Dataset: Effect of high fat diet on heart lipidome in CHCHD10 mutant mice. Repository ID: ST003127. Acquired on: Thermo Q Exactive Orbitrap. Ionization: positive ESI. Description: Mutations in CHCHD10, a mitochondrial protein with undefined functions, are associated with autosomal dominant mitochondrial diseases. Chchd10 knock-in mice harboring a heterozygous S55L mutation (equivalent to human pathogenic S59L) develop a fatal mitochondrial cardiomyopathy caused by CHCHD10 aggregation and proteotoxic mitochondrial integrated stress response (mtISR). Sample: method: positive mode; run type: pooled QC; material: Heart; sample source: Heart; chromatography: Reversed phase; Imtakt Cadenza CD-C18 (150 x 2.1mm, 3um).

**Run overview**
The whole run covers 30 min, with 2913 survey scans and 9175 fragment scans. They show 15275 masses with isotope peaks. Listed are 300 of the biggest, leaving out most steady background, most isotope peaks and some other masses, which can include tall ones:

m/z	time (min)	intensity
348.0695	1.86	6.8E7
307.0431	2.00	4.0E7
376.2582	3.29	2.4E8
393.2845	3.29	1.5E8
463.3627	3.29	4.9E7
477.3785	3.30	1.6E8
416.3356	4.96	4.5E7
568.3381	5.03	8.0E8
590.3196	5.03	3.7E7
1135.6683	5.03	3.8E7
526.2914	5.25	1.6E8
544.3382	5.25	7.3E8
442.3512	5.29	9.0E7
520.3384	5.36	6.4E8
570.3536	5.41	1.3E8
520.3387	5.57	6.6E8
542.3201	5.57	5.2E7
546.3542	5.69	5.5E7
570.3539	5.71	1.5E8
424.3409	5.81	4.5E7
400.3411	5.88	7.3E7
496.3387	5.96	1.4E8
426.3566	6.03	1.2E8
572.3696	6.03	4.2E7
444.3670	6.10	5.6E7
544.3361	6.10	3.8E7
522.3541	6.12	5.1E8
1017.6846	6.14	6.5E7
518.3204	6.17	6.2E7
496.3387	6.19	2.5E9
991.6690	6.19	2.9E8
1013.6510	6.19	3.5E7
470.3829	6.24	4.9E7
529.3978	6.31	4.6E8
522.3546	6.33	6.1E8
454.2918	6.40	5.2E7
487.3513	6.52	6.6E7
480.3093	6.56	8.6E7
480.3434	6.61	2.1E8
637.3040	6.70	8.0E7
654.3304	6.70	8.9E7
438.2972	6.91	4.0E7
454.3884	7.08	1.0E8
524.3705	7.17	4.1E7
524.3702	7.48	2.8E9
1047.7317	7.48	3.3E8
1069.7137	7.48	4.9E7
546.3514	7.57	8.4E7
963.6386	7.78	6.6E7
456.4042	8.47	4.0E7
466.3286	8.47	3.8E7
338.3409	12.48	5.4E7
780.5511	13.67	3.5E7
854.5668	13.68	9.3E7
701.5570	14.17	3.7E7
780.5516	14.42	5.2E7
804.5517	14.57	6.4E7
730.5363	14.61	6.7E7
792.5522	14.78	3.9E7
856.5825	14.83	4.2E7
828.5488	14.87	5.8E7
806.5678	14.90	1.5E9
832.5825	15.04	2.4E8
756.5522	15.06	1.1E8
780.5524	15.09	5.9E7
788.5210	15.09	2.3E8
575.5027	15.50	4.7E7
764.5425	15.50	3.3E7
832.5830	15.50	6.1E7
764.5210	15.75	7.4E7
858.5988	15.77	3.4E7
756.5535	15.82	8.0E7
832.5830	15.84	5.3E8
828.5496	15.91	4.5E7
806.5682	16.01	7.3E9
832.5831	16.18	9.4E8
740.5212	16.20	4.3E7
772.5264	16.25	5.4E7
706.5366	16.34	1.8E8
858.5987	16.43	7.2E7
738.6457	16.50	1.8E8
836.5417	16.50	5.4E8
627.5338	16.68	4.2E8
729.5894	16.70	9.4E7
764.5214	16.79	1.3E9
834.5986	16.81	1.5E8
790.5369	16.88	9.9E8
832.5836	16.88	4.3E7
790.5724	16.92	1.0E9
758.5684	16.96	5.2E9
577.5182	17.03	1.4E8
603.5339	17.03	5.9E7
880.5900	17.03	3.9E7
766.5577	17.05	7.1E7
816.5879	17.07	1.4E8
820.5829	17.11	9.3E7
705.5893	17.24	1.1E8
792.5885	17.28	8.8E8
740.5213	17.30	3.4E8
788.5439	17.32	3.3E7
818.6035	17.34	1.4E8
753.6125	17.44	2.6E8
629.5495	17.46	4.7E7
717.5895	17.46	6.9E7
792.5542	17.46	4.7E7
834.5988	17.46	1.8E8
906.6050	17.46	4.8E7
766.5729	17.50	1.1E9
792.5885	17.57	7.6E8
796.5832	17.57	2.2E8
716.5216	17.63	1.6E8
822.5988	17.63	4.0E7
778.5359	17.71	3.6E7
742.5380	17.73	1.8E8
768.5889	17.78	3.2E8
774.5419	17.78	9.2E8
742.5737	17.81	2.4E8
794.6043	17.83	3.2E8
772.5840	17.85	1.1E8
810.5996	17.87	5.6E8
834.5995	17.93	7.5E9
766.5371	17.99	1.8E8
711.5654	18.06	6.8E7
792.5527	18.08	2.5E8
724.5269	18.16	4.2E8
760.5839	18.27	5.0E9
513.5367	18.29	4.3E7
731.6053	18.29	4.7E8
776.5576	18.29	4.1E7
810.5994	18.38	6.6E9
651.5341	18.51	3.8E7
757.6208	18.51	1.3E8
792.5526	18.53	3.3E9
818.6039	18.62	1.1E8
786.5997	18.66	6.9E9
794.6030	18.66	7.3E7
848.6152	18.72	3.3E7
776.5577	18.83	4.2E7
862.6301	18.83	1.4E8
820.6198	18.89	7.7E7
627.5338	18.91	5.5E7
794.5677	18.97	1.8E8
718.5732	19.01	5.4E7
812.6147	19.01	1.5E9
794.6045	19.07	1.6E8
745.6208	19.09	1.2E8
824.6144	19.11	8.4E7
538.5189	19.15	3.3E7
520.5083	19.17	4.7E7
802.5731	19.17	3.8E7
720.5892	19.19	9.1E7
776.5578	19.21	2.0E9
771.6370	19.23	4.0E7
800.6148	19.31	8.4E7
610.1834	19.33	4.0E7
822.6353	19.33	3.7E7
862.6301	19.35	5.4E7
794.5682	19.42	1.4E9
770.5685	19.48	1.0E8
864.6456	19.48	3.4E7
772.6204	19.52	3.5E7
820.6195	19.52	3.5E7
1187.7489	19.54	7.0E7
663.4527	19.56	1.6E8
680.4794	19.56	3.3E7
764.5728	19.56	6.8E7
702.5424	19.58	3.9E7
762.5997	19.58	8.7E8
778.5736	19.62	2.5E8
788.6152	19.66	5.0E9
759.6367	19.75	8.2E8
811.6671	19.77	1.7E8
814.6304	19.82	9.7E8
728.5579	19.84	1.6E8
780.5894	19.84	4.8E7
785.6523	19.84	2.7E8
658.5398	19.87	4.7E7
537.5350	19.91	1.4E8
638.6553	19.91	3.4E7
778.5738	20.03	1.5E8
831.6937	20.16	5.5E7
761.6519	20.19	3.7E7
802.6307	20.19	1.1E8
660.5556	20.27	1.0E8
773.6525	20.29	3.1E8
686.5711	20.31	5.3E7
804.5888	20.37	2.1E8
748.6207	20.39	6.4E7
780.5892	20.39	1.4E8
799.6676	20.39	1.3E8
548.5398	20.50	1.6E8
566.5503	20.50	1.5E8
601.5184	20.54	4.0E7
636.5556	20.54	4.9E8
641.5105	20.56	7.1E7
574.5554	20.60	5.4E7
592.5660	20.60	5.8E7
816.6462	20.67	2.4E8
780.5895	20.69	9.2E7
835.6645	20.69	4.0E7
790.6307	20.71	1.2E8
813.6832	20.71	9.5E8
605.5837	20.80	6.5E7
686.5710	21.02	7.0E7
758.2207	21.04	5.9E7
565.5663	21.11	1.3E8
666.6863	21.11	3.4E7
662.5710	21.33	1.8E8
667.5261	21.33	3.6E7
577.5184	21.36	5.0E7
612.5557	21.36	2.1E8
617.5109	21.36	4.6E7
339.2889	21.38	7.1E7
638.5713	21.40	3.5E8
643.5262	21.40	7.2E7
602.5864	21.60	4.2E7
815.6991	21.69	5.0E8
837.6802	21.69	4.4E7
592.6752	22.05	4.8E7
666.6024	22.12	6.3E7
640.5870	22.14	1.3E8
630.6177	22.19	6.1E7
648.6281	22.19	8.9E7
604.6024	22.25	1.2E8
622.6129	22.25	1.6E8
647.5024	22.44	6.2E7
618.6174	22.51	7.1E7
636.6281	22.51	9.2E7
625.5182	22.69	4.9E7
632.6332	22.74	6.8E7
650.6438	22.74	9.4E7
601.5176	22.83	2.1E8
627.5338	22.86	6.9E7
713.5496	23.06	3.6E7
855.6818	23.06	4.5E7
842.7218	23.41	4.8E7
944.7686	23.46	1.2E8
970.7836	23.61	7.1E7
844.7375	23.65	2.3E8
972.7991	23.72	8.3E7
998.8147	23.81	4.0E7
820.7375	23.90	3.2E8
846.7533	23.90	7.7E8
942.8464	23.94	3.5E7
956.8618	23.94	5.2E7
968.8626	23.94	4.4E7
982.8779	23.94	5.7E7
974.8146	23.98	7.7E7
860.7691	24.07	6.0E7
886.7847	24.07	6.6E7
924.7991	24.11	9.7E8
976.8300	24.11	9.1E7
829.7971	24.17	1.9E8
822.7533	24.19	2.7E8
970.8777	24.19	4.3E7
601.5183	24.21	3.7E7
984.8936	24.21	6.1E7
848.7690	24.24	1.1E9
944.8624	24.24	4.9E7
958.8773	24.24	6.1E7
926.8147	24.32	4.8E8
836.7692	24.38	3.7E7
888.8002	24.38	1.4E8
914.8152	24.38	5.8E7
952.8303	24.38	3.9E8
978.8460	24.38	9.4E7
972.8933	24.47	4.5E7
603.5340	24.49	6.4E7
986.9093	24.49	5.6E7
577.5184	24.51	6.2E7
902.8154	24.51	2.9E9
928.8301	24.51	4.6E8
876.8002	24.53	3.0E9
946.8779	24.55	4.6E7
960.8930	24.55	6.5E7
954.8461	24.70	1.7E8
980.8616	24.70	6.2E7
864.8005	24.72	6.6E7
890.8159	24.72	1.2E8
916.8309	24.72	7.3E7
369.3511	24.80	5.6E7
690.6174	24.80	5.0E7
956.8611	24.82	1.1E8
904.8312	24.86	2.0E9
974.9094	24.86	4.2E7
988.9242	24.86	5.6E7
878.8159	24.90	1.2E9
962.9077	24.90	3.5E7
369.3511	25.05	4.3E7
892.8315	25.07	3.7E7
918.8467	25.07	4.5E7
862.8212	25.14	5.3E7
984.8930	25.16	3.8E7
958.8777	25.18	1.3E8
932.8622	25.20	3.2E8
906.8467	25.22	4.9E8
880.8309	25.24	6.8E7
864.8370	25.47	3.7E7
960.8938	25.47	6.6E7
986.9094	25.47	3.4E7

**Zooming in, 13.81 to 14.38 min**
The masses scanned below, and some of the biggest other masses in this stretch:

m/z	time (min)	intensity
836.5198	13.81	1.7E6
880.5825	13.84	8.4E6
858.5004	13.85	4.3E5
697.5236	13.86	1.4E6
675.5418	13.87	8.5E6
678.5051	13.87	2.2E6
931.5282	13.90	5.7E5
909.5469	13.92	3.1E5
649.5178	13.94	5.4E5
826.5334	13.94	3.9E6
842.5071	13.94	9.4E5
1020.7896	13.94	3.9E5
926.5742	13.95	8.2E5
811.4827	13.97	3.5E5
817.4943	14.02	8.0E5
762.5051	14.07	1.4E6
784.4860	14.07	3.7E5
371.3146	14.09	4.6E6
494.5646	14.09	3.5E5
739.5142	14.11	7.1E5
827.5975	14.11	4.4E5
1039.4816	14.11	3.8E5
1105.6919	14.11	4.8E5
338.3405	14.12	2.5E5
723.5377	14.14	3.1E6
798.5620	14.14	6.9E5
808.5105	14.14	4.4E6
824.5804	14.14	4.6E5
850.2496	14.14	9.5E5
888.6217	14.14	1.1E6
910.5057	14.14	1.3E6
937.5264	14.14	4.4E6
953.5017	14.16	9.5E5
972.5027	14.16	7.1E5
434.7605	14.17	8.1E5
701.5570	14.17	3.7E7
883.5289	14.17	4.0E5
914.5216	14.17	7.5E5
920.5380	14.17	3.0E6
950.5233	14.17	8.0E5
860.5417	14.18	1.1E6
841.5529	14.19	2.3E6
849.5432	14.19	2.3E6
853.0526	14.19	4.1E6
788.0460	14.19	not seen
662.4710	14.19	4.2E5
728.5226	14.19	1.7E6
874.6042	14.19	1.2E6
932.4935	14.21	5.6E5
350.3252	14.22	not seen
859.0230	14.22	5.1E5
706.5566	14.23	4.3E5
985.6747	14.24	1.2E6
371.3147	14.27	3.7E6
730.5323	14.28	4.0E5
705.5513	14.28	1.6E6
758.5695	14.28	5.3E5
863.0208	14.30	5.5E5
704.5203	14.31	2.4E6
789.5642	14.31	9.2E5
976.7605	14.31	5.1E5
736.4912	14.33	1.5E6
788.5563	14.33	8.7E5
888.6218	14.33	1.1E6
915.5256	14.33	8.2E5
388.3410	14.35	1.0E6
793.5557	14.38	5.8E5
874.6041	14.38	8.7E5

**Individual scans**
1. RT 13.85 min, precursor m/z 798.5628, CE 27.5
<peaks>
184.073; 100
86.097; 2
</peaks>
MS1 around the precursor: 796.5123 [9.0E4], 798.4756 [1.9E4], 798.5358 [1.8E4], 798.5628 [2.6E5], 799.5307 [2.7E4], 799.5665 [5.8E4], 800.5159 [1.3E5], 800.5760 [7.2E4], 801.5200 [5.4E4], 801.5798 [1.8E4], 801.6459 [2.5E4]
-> Lipid PC 36:4;O (C44H80NO9P, [M+H]+); chains and positions are not fixed. Estimated probability 0.98.

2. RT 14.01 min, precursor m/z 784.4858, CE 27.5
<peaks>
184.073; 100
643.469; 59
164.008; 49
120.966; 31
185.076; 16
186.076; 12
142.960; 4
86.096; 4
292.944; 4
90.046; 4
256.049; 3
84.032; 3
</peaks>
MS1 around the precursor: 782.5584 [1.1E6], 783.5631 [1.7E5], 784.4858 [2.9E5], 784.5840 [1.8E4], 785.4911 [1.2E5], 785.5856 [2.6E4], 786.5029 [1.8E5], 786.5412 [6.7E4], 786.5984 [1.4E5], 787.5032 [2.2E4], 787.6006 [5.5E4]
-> Tentative composition C43H72NNaO8P+. Estimated probability 0.68. Likely class: Glycerophospholipids.
Peak assignments:
- 164.008 C2H8NNaO4P+

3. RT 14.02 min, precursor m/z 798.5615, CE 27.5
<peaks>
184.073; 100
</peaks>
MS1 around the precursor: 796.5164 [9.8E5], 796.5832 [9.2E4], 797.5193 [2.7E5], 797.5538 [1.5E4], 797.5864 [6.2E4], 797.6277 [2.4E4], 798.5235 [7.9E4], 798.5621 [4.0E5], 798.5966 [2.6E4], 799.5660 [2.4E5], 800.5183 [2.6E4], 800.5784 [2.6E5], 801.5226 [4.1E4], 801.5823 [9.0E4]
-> Lipid PC 36:4;O (C44H80NO9P, [M+H]+); chains and positions are not fixed. Estimated probability 0.94.

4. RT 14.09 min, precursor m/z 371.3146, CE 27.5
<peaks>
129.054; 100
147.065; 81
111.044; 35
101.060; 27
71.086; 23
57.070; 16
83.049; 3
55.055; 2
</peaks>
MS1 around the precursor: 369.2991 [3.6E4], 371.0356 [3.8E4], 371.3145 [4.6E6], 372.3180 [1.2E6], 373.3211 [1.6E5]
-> [M+H]+, C22H42O4, C(CCC(=O)OCC(CC)CCCC)CC(=O)OCC(CC)CCCC, Di(2-ethylhexyl) adipate [level 2]. Belongs to Lipids and lipid-like molecules / Fatty Acyls.
Peak assignments:
- 55.055 C4H7+
- 57.070 C4H9+ from *CCCC
- 71.086 C5H11+
- 101.060 C5H9O2+
- 111.044 C6H7O2+
- 129.054 C6H9O3+
- 147.065 C6H11O4+

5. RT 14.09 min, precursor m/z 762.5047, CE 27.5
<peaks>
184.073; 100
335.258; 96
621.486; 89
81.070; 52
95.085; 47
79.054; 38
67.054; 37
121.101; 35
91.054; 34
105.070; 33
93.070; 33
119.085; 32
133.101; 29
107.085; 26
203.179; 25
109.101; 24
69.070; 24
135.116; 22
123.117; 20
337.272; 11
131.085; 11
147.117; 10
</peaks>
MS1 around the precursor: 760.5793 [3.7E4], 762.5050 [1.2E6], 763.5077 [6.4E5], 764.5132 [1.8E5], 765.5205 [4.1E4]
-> Composition C43H73NO8P+; not identified further. Estimated probability 0.99.
Peak assignments:
- 67.054 C5H7+
- 69.070 C5H9+
- 79.054 C6H7+
- 81.070 C6H9+
- 91.054 C7H7+
- 93.070 C7H9+
- 95.085 C7H11+
- 105.070 C8H9+
- 107.085 C8H11+
- 109.101 C8H13+
- 119.085 C9H11+
- 121.101 C9H13+
- 123.117 C9H15+
- 131.085 C10H11+
- 133.101 C10H13+
- 135.116 C10H15+
- 147.117 C11H15+
- 203.179 C15H23+
- 335.258 C21H35O3+
- 337.272 C21H37O3+

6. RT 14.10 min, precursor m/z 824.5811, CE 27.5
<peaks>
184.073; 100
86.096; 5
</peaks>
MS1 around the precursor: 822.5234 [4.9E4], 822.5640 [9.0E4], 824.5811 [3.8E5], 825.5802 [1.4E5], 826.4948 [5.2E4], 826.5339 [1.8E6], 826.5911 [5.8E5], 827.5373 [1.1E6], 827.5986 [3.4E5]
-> Lipid PC 38:5;O (C46H82NO9P, [M+H]+); chains and positions are not fixed. Estimated probability 0.92.
Peak assignments:
- 86.096 C5H12N+

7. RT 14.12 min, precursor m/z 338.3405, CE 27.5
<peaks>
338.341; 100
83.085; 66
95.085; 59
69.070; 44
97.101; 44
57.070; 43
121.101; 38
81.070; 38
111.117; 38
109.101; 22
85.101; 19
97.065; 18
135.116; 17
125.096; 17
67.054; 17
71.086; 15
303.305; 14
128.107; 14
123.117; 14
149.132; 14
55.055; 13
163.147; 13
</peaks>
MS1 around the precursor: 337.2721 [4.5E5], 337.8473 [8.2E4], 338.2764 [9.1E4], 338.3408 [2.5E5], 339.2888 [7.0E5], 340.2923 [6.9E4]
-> [M+H]+ of FA 22:1 amide, C22H43NO; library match, given at the level the spectrum supports. Belongs to fatty acid amide.
Peak assignments:
- 55.055 C4H7+
- 57.070 C4H9+
- 67.054 C5H7+
- 69.070 C5H9+
- 71.086 C5H11+
- 81.070 C6H9+
- 83.085 C6H11+
- 85.101 C6H13+
- 95.085 C7H11+
- 97.065 C6H9O+
- 97.101 C7H13+
- 109.101 C8H13+
- 111.117 C8H15+
- 121.101 C9H13+
- 123.117 C9H15+
- 125.096 C8H13O+
- 128.107 C7H14NO+
- 135.116 C10H15+
- 149.132 C11H17+
- 303.305 C22H39+
- 338.341 C22H44NO+ (precursor)

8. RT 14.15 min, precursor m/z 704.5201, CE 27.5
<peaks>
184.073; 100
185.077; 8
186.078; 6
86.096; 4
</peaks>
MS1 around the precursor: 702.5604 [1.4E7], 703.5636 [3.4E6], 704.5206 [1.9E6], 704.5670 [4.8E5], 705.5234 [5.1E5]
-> [M+H]+ of PC 30:1, C38H74NO8P (rule-based lipid annotation).

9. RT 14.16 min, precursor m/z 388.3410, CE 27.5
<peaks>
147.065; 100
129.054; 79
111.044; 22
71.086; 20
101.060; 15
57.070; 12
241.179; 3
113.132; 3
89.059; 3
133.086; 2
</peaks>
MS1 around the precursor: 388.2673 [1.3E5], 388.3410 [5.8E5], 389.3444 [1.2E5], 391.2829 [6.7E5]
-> Composition C22H46NO4+; not identified further. Estimated probability 1.00. Likely class: Fatty Acyls.
Peak assignments:
- 57.070 C4H9+
- 71.086 C5H11+
- 101.060 C5H9O2+
- 111.044 C6H7O2+
- 129.054 C6H9O3+
- 147.065 C6H11O4+

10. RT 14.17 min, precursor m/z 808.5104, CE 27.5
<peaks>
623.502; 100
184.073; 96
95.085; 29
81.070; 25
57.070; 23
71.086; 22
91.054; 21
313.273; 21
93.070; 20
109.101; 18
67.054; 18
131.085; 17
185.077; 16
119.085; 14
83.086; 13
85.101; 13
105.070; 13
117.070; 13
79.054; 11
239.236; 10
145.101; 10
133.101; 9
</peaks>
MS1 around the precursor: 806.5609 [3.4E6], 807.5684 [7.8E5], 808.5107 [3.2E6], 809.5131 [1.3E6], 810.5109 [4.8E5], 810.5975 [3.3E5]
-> Fragments are those of a phosphatidylserine. Mass fits PS 38:6, C44H74NO10P, as [M+H]+.
Peak assignments:
- 57.070 C4H9+
- 67.054 C5H7+
- 71.086 C5H11+
- 79.054 C6H7+
- 81.070 C6H9+
- 83.086 C6H11+
- 85.101 C6H13+
- 91.054 C7H7+
- 93.070 C7H9+
- 95.085 C7H11+
- 105.070 C8H9+
- 109.101 C8H13+
- 117.070 C9H9+
- 119.085 C9H11+
- 131.085 C10H11+
- 133.101 C10H13+
- 145.101 C11H13+
- 239.236 C16H31O+
- 313.273 C19H37O3+

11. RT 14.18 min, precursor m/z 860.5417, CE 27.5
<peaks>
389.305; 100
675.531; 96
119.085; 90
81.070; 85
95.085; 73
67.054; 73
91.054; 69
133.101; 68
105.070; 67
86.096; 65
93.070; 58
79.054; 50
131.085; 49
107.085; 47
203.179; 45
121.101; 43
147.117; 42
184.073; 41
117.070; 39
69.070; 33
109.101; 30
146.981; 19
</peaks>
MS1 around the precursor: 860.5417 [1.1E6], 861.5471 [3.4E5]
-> Likely formula C48H78NO10P ([M+H]+, ion C48H79NO10P+). Estimated probability 0.92. Likely class: Glycerophospholipids. A better scan would help confirm this.
Peak assignments:
- 67.054 C5H7+
- 69.070 C5H9+
- 79.054 C6H7+
- 81.070 C6H9+
- 86.096 C5H12N+
- 91.054 C7H7+
- 93.070 C7H9+
- 95.085 C7H11+
- 105.070 C8H9+
- 107.085 C8H11+
- 109.101 C8H13+
- 117.070 C9H9+
- 119.085 C9H11+
- 121.101 C9H13+
- 131.085 C10H11+
- 133.101 C10H13+
- 147.117 C11H15+
- 203.179 C15H23+
- 389.305 C25H41O3+

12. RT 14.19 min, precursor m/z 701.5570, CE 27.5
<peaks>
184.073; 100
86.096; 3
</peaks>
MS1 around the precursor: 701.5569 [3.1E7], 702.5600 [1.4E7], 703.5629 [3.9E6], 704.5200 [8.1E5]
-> Lipid SM 34:2;O2 (C39H77N2O6P, [M+H]+); chains and positions are not fixed. Estimated probability 0.99.

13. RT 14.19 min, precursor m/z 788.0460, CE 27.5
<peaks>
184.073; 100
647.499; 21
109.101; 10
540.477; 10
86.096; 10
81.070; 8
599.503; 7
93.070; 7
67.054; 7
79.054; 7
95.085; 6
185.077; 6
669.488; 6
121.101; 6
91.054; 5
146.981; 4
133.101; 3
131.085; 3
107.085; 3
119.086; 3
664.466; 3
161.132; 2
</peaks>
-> Fragments with one fitting formula: 121.101 C9H13+, 109.101 C8H13+, 95.085 C7H11+, 93.070 C7H9+, 91.054 C7H7+, 86.096 C5H12N+, 81.070 C6H9+, 79.054 C6H7+, 67.054 C5H7+.

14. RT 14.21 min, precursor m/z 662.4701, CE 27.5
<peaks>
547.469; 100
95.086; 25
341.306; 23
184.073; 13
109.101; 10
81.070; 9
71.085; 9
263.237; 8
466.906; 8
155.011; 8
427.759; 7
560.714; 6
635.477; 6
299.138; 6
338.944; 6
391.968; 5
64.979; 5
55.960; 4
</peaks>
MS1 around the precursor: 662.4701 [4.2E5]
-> Fragments with one fitting formula: 109.101 C8H13+, 95.086 C7H11+, 81.070 C6H9+, 71.085 C5H11+.

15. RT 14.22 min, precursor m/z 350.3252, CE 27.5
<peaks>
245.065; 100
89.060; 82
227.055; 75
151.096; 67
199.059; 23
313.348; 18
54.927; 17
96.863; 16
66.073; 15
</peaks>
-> Tentative composition C19H44NO4+. Much of the strong signal is not assigned to this ion.

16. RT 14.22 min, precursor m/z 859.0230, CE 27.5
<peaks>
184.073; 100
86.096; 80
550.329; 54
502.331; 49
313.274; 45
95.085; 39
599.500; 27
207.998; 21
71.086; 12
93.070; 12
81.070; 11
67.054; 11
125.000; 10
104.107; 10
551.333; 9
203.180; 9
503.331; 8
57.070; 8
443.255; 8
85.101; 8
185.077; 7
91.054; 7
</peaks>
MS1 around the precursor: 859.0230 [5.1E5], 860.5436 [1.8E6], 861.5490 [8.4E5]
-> Fragments with one fitting formula: 104.107 C5H14NO+, 95.085 C7H11+, 93.070 C7H9+, 91.054 C7H7+, 86.096 C5H12N+, 85.101 C6H13+, 81.070 C6H9+, 71.086 C5H11+, 67.054 C5H7+, 57.070 C4H9+.

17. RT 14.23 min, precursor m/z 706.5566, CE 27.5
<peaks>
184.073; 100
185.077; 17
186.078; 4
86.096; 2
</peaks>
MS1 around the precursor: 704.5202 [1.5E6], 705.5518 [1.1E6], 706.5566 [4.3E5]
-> A weak lead: SM 33:1;O3, C38H77N2O7P, [M+H]+. The selected precursor is its M+1 isotope peak. Estimated probability 0.69.

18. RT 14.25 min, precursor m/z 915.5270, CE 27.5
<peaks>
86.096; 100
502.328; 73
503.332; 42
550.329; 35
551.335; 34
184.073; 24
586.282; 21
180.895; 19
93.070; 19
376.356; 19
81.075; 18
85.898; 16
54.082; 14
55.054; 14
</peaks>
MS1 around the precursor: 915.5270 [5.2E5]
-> Fragments with one fitting formula: 93.070 C7H9+, 86.096 C5H12N+, 55.054 C4H7+.

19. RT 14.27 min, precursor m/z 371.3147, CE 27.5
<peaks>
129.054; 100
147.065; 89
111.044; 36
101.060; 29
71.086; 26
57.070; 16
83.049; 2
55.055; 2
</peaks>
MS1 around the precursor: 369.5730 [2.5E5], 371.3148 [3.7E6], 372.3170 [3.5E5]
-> [M+H]+, C22H42O4, CCCCC(CC)COC(=O)CCCCC(=O)OCC(CC)CCCC, Di(2-ethylhexyl) adipate [level 2]. (Fatty Acyls).
Peak assignments:
- 55.055 C4H7+
- 57.070 C4H9+ from *CCCC
- 71.086 C5H11+
- 101.060 C5H9O2+
- 111.044 C6H7O2+
- 129.054 C6H9O3+
- 147.065 C6H11O4+

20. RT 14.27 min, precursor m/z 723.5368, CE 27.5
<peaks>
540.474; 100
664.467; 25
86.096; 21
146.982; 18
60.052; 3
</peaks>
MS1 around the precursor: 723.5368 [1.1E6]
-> Comes out with scan 12, and together they fit one molecule, C39H77N2O6P, as [M+H]+ there and [M+Na]+ here. Lipid SM 34:2;O2 (C39H77N2O6P, [M+Na]+); chains and positions are not fixed. Estimated probability 0.99.
Peak assignments:
- 86.096 C5H12N+
- 146.982 C2H5NaO4P+
- 540.474 C34H63NNaO2+
- 664.467 C36H68NNaO6P+

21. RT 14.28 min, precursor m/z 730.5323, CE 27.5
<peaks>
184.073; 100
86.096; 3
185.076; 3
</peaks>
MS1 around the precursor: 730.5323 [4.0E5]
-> Composition C40H77NO8P+; not identified further. Estimated probability 1.00. Likely class: Glycerophospholipids.

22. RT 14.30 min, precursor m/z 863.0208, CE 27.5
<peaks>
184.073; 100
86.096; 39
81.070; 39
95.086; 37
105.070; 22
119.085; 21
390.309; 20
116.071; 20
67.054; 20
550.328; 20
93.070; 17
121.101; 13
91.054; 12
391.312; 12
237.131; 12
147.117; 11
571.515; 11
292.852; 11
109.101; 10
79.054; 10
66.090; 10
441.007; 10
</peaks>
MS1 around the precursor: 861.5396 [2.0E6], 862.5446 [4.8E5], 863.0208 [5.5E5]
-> Fragments with one fitting formula: 147.117 C11H15+, 121.101 C9H13+, 119.085 C9H11+, 116.071 C5H10NO2+, 109.101 C8H13+, 105.070 C8H9+, 95.086 C7H11+, 93.070 C7H9+, 91.054 C7H7+, 86.096 C5H12N+, 81.070 C6H9+, 79.054 C6H7+, 67.054 C5H7+.

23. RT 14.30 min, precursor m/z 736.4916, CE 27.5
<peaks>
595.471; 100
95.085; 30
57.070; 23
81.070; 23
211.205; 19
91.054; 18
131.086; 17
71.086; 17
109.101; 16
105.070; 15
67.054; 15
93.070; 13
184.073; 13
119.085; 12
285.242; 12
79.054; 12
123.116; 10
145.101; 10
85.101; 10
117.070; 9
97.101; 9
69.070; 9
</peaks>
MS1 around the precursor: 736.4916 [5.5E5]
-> Composition C41H71NO8P+; not identified further. Estimated probability 1.00. Likely class: Glycerophospholipids.
Peak assignments:
- 57.070 C4H9+
- 67.054 C5H7+
- 69.070 C5H9+
- 71.086 C5H11+
- 79.054 C6H7+
- 81.070 C6H9+
- 85.101 C6H13+
- 91.054 C7H7+
- 93.070 C7H9+
- 95.085 C7H11+
- 97.101 C7H13+
- 105.070 C8H9+
- 109.101 C8H13+
- 117.070 C9H9+
- 119.085 C9H11+
- 123.116 C9H15+
- 131.086 C10H11+
- 145.101 C11H13+
- 211.205 C14H27O+
- 285.242 C17H33O3+
- 595.471 C39H63O4+

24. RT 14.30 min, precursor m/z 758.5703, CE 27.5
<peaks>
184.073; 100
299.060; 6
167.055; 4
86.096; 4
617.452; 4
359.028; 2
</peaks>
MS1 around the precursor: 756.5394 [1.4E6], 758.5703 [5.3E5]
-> phosphatidylcholine; PC 34:2; C42H80NO8P; [M+H]+.

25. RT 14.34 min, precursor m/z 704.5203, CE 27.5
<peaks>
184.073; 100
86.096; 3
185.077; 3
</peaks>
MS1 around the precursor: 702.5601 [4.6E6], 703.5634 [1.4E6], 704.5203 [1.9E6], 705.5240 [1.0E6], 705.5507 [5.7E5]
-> Lipid: PC 30:1 (C38H74NO8P, [M+H]+).

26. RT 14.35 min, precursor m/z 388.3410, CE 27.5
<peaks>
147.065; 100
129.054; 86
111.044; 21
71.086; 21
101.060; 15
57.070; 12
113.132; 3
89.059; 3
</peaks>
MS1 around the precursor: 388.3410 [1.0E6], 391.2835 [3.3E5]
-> Composition C22H46NO4+; not identified further. Estimated probability 1.00. Likely class: Fatty Acyls.
Peak assignments:
- 57.070 C4H9+
- 71.086 C5H11+
- 101.060 C5H9O2+
- 111.044 C6H7O2+
- 129.054 C6H9O3+
- 147.065 C6H11O4+

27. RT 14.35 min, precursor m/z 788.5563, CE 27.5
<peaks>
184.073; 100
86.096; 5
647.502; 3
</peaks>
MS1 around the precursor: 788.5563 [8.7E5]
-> Level 3: PC O-38:8 | C46H78NO7P | [M+H]+.
Peak assignments:
- 86.096 C5H12N+

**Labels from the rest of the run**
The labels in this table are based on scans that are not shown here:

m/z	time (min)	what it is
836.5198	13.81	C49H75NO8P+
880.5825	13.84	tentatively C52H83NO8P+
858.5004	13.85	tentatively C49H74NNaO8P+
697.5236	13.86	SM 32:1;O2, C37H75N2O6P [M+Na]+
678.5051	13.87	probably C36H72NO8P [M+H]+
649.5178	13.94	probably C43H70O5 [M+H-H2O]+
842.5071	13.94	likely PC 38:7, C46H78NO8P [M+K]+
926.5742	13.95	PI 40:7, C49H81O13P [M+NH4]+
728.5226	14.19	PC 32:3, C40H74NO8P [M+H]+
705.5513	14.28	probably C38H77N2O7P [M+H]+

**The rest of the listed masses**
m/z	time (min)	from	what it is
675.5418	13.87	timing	probably [M+H]+ of the molecule that gives 697.5236 (SM 32:1;O2)
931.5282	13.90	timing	probably [M+Na]+ of the molecule that gives 926.5742 (PI 40:7)
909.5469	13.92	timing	probably [M+H]+ of the molecule that gives 926.5742 (PI 40:7)
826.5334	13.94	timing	probably [M+Na]+ of the molecule that gives 842.5071 (likely PC 38:7)
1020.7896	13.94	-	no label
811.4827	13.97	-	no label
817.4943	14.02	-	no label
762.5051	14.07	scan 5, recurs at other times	C43H73NO8P+ (perhaps background, or a peak's tail)
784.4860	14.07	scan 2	tentatively C43H72NNaO8P+
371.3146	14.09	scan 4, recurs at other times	putatively Di(2-ethylhexyl) adipate, C22H42O4 [M+H]+, usually a lab contaminant (perhaps background, or a peak's tail)
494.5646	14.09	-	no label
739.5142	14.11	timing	probably [M+K]+ of the molecule that gives 701.5570 (SM 34:2;O2)
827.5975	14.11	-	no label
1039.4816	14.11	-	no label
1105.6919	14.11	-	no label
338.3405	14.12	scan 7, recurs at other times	putatively FA 22:1 amide, C22H43NO [M+H]+, usually a lab contaminant (perhaps background, or a peak's tail)
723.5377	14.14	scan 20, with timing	probably [M+Na]+ of the molecule that gives 701.5570 (SM 34:2;O2)
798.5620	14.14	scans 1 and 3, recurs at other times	PC 36:4;O, C44H80NO9P [M+H]+ (perhaps background, or a peak's tail)
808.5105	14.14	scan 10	PS 38:6, C44H74NO10P [M+H]+
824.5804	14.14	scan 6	PC 38:5;O, C46H82NO9P [M+H]+
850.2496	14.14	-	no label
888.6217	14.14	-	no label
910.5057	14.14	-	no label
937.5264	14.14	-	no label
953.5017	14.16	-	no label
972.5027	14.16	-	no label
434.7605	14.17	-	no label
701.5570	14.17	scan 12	SM 34:2;O2, C39H77N2O6P [M+H]+
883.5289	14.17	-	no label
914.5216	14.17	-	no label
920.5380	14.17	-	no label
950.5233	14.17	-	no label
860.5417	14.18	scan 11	probably C48H78NO10P [M+H]+
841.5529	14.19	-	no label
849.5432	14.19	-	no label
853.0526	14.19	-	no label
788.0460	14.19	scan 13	no label
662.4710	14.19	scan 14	no label
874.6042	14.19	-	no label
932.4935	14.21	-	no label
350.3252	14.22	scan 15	tentatively C19H44NO4+ (the spectrum may be mixed) (not in the survey scan, so doubtful)
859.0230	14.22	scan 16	no label
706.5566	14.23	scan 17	perhaps an isotope peak of C38H78N2O7P+
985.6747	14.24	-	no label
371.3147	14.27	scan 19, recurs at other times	putatively Di(2-ethylhexyl) adipate, C22H42O4 [M+H]+, usually a lab contaminant (perhaps background, or a peak's tail)
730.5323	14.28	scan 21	C40H77NO8P+
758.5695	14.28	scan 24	PC 34:2, C42H80NO8P [M+H]+
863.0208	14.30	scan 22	no label
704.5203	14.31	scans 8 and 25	PC 30:1, C38H74NO8P [M+H]+
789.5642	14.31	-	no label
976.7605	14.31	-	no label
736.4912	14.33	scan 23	C41H71NO8P+
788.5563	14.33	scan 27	PC O-38:8, C46H78NO7P [M+H]+
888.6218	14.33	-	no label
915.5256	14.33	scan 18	no label
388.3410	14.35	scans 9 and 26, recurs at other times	C22H46NO4+ (perhaps background, or a peak's tail)
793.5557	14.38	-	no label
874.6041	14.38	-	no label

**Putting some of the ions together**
- At 13.86 min, 2 masses probably come from one molecule, SM 32:1;O2 (C37H75N2O6P): 697.5236 [M+Na]+ and 675.5418 [M+H]+.
- At 13.94 min, 2 masses probably come from one molecule, likely PC 38:7 (C46H78NO8P): 842.5071 [M+K]+ and 826.5334 [M+Na]+.
- At 13.95 min, 3 masses probably come from one molecule, PI 40:7 (C49H81O13P): 926.5742 [M+NH4]+, 909.5469 [M+H]+ and 931.5282 [M+Na]+.
- At 14.17 min, 3 masses probably come from one molecule, SM 34:2;O2 (C39H77N2O6P): 701.5570 [M+H]+, 723.5377 [M+Na]+ and 739.5142 [M+K]+.